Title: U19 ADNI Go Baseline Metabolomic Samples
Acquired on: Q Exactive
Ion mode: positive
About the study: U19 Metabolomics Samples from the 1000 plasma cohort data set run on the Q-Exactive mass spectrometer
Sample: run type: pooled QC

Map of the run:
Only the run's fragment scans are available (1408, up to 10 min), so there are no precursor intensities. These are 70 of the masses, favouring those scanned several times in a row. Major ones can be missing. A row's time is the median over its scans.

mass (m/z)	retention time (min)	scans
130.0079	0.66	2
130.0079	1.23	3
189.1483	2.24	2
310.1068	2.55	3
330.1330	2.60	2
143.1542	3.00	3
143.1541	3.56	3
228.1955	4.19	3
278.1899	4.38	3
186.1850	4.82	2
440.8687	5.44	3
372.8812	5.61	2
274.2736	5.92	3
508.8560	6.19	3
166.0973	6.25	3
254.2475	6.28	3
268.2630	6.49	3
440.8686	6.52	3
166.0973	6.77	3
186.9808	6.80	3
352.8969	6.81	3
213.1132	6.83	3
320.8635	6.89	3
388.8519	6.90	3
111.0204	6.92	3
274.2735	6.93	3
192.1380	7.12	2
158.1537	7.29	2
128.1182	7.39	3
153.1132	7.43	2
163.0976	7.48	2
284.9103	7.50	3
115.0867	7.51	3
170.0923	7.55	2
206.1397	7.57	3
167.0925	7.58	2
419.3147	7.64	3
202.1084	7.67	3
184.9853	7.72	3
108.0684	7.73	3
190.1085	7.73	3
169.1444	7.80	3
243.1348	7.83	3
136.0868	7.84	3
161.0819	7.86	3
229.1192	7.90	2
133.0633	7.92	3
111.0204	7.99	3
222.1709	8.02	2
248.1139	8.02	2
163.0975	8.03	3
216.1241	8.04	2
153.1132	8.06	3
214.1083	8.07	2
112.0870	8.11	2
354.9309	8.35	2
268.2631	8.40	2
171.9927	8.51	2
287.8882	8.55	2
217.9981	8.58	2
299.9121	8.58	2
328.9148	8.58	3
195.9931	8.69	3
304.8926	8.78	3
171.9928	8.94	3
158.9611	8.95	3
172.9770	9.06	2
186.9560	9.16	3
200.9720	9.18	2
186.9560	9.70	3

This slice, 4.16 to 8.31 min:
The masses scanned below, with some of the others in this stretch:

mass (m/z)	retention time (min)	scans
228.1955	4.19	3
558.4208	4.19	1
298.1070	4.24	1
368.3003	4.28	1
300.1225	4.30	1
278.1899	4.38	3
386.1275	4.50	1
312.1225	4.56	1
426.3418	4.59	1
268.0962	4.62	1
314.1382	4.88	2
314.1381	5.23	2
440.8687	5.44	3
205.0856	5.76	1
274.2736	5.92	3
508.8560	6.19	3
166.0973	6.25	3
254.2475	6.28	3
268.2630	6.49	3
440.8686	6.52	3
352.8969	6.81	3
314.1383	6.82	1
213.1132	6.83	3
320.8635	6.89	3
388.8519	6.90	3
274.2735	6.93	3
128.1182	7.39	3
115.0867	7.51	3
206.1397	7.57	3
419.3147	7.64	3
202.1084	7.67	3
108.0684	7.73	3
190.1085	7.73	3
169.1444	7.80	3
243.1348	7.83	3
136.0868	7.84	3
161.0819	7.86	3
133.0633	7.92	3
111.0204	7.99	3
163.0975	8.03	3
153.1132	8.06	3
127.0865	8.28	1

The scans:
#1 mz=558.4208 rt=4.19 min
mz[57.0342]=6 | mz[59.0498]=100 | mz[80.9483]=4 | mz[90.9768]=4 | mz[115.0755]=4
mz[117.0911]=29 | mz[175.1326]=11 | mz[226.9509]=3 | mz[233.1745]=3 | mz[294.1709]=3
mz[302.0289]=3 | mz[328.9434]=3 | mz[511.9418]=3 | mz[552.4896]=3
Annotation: Best structure, with high confidence: PPG (9), CC(O)COC(C)COC(C)COC(C)COC(C)COC(C)COC(C)COC(C)COC(C)CO (C27H56O10, [M+NH4]+). Confidence 0.96. Class: Organooxygen compounds.
Possible structures for C27H56O10 [M+NH4]+ (probability): 0.96 PPG (9), CC(O)COC(C)COC(C)COC(C)COC(C)COC(C)COC(C)COC(C)COC(C)CO; 0.04 something else
Peak assignments: m/z 57.0342 C3H5O+; m/z 59.0498 C3H7O+; m/z 115.0755 C6H11O2+; m/z 117.0911 C6H13O2+; m/z 175.1326 C9H19O3+

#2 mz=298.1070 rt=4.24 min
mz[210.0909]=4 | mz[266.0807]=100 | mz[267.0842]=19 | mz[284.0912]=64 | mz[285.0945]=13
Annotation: Ion C17H16NO4+, likely [M+H]+ of C17H15NO4; structure open. Confidence 0.91.
Peak assignments: m/z 210.0909 C14H12NO+ (loss of C3H4O3); m/z 266.0807 C16H12NO3+ (loss of CH4O); m/z 284.0912 C16H14NO4+ (loss of CH2)

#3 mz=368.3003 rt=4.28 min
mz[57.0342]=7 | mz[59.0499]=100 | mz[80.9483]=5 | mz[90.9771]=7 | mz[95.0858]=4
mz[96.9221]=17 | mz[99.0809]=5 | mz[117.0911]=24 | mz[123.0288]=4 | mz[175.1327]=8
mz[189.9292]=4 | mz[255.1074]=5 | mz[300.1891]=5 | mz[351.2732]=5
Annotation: Ion C18H42NO6+, likely [M+NH4]+ of C18H38O6; structure open. Confidence 0.91. Class: Organooxygen compounds.
Possible structures for C18H38O6 [M+NH4]+ (probability): 0.18 CCCOC(C)COC(C)COC(C)COC(C)COC(C)CO; 0.13 CC(O)COC(C)COC(C)COC(C)COC(C)COC(C)C (in silico); 0.08 CCCOCC(C)OCC(C)OCC(C)OCC(C)OCC(C)O; 0.03 CC(C)OC(C)COC(C)COC(C)COC(C)COC(C)CO; 0.58 something else
Peak assignments: m/z 57.0342 C3H5O+; m/z 59.0499 C3H7O+; m/z 99.0809 C6H11O+; m/z 117.0911 C6H13O2+; m/z 123.0288 C3H7O5+; m/z 175.1327 C9H19O3+; m/z 351.2732 C18H39O6+ (loss of NH3)

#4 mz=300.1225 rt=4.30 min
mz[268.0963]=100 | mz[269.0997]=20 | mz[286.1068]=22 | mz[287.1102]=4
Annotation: Ion C17H18NO4+, likely [M+H]+ of C17H17NO4; structure open. Confidence 0.99. Class: Coumarins and derivatives.
Possible structures for C17H17NO4 [M+H]+ (probability): 0.20 COC(=O)c1cc2cc3c4c(c2oc1=O)CCCN4CCC3 (in silico); 0.80 something else
Peak assignments: m/z 268.0963 C16H14NO3+ (loss of CH4O); m/z 286.1068 C16H16NO4+ (loss of CH2)

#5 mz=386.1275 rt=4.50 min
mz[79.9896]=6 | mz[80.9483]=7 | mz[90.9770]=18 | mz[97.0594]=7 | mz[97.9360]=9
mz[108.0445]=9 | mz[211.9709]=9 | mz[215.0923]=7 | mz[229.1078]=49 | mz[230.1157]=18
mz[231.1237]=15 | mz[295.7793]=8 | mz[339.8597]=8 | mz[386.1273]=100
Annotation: The ion is C18H20N5O3S+. Confidence 0.91.
Peak assignments: m/z 79.9896 C4O2+•; m/z 108.0445 C6H6NO+; m/z 215.0923 C11H11N4O+ (loss of C7H9NO2S); m/z 229.1078 C12H13N4O+ (loss of C6H7NO2S); m/z 230.1157 C12H14N4O+•; m/z 231.1237 C12H15N4O+ (loss of C6H5NO2S); m/z 386.1273 precursor

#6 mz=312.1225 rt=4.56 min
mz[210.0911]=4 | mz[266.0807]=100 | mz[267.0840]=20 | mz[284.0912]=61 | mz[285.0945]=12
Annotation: Ion C18H18NO4+, likely [M+H]+ of C18H17NO4; structure open. Confidence 0.97.
Peak assignments: m/z 266.0807 C16H12NO3+ (loss of C2H6O); m/z 284.0912 C16H14NO4+ (loss of C2H4)

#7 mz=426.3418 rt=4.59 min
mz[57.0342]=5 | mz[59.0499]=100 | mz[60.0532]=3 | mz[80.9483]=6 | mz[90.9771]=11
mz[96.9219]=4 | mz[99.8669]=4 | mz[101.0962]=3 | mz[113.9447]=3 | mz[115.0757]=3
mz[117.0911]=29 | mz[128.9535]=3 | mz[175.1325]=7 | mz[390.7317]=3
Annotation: Ion C21H48NO7+, likely [M+NH4]+ of C21H44O7; structure open. Confidence 0.95. Class: Organooxygen compounds.
Possible structures for C21H44O7 [M+NH4]+ (probability): 0.13 CC(O)COC(C)COC(C)COC(C)COC(C)COC(C)COC(C)C (in silico); 0.09 CC(C)OC(C)COC(C)COC(C)COC(C)COC(C)COC(C)CO; 0.03 CCCOC(C)COC(C)COC(C)COC(C)COC(C)COC(C)CO (in silico); 0.75 something else
Peak assignments: m/z 57.0342 C3H5O+; m/z 59.0499 C3H7O+; m/z 117.0911 C6H13O2+; m/z 175.1325 C9H19O3+

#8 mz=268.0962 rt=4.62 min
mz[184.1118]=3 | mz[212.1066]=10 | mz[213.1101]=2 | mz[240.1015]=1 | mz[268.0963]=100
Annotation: The ion is C16H14NO3+. Confidence 0.99. Class: Coumarins and derivatives.
Peak assignments: m/z 184.1118 C13H14N+ (loss of C3O3); m/z 212.1066 C14H14NO+ (loss of C2O2); m/z 240.1015 C15H14NO2+ (loss of CO); m/z 268.0963 precursor

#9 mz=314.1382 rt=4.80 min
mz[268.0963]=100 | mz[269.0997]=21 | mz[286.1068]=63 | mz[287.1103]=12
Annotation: Best structure, with high confidence: Coumarin 314, CCOC(=O)c1cc2cc3c4c(c2oc1=O)CCCN4CCC3 (C18H19NO4, [M+H]+). Confidence 0.95. Class: Coumarins and derivatives.
Possible structures for C18H19NO4 [M+H]+ (probability): 0.95 Coumarin 314, CCOC(=O)c1cc2cc3c4c(c2oc1=O)CCCN4CCC3; 0.05 something else
Peak assignments: m/z 268.0963 C16H14NO3+ (loss of C2H6O); m/z 286.1068 C16H16NO4+ (loss of C2H4)

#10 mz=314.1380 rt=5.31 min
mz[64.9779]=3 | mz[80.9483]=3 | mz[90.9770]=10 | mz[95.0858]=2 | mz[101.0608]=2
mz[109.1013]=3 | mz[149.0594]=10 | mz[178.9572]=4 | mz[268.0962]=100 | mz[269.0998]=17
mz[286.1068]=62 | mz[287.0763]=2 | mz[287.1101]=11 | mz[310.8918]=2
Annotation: Best structure, with high confidence: Coumarin 314, CCOC(=O)c1cc2cc3c4c(c2oc1=O)CCCN4CCC3 (C18H19NO4, [M+H]+). Confidence 0.94. Class: Coumarins and derivatives.
Possible structures for C18H19NO4 [M+H]+ (probability): 0.94 Coumarin 314, CCOC(=O)c1cc2cc3c4c(c2oc1=O)CCCN4CCC3; 0.06 something else
Peak assignments: m/z 149.0594 C9H9O2+ (loss of C9H11NO2); m/z 268.0962 C16H14NO3+ (loss of C2H6O); m/z 286.1068 C16H16NO4+ (loss of C2H4)

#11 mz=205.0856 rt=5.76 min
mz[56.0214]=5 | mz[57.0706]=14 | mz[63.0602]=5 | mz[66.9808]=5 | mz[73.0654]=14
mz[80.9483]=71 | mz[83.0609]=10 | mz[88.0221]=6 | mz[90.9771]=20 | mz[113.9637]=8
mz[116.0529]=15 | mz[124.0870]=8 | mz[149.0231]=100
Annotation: The ion is C12H13O3+. Confidence 0.94.
Peak assignments: m/z 57.0706 C4H9+ (loss of C8H4O3); m/z 73.0654 C4H9O+ (loss of C8H4O2); m/z 149.0231 C8H5O3+ (loss of C4H8)

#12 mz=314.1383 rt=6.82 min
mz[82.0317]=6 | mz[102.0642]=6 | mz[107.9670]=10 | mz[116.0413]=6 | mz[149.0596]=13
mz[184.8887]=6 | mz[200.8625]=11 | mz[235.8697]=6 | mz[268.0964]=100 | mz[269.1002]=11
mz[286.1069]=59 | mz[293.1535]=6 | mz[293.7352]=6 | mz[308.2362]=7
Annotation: [M+H]+ of C18H19NO4; best candidate, uncertain: Coumarin 314, CCOC(=O)c1cc2cc3c4c(c2oc1=O)CCCN4CCC3. Confidence 0.52. Class: Coumarins and derivatives. A better scan would help confirm this.
Possible structures for C18H19NO4 [M+H]+ (probability): 0.52 Coumarin 314, CCOC(=O)c1cc2cc3c4c(c2oc1=O)CCCN4CCC3; 0.48 something else
Peak assignments: m/z 149.0596 C9H9O2+ (loss of C9H11NO2); m/z 268.0964 C16H14NO3+ (loss of C2H6O); m/z 286.1069 C16H16NO4+ (loss of C2H4)

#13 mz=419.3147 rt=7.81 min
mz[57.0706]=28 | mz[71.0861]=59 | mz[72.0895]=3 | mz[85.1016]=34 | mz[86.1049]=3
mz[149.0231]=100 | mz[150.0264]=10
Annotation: Level 4: C26H42O4 | [M+H]+.
Peak assignments: m/z 57.0706 C4H9+; m/z 71.0861 C5H11+; m/z 85.1016 C6H13+; m/z 149.0231 C8H5O3+

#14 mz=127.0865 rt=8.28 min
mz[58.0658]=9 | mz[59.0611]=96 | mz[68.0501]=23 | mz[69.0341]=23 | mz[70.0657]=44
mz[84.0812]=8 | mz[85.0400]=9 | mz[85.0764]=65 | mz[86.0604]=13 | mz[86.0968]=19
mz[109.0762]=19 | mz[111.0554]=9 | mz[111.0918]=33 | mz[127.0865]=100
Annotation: The ion is C6H11N2O+. Confidence 1.00.
Peak assignments: m/z 58.0658 C3H8N+ (loss of C3H3NO); m/z 59.0611 C2H7N2+ (loss of C4H4O); m/z 68.0501 C4H6N+ (loss of C2H5NO); m/z 69.0341 C4H5O+ (loss of C2H6N2); m/z 70.0657 C4H8N+ (loss of C2H3NO); m/z 84.0812 C5H10N+ (loss of HNCO); m/z 85.0400 C3H5N2O+ (loss of C3H6); m/z 85.0764 C4H9N2+ (loss of C2H2O); m/z 86.0604 C4H8NO+ (loss of C2H3N); m/z 109.0762 C6H9N2+ (loss of H2O); m/z 111.0554 C5H7N2O+ (loss of CH4); m/z 127.0865 precursor

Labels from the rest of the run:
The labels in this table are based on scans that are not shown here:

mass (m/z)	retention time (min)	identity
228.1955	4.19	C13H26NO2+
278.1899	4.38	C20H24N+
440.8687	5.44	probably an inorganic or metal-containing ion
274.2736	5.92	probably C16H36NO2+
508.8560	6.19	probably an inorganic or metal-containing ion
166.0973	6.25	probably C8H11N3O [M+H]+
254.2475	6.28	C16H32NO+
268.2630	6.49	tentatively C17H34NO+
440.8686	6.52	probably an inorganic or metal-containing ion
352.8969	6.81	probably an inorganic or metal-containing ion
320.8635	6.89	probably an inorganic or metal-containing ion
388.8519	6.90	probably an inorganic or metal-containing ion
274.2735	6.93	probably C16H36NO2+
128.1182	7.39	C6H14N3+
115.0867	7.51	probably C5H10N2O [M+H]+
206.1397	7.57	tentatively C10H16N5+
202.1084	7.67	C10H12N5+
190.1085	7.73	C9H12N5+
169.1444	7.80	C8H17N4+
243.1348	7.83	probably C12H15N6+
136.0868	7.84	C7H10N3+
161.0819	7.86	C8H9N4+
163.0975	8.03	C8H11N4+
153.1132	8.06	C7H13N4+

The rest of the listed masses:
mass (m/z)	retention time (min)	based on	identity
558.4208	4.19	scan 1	PPG (9), C27H56O10 [M+NH4]+, usually a lab contaminant
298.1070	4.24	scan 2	probably C17H15NO4 [M+H]+
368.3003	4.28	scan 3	probably C18H38O6 [M+NH4]+
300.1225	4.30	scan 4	probably C17H17NO4 [M+H]+
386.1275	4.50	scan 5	C18H20N5O3S+
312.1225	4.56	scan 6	probably C18H17NO4 [M+H]+
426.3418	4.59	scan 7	probably C21H44O7 [M+NH4]+
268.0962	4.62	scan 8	C16H14NO3+
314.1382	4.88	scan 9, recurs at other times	Coumarin 314, C18H19NO4 [M+H]+, usually a lab contaminant (perhaps background, or a peak's tail)
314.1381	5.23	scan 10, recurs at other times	Coumarin 314, C18H19NO4 [M+H]+, usually a lab contaminant (perhaps background, or a peak's tail)
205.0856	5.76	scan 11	C12H13O3+
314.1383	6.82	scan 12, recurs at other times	tentatively Coumarin 314, C18H19NO4 [M+H]+, usually a lab contaminant (perhaps background, or a peak's tail)
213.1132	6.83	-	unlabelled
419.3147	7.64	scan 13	probably C26H42O4 [M+H]+
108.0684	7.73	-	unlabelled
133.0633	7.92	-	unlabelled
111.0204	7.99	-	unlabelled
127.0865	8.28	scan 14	C6H11N2O+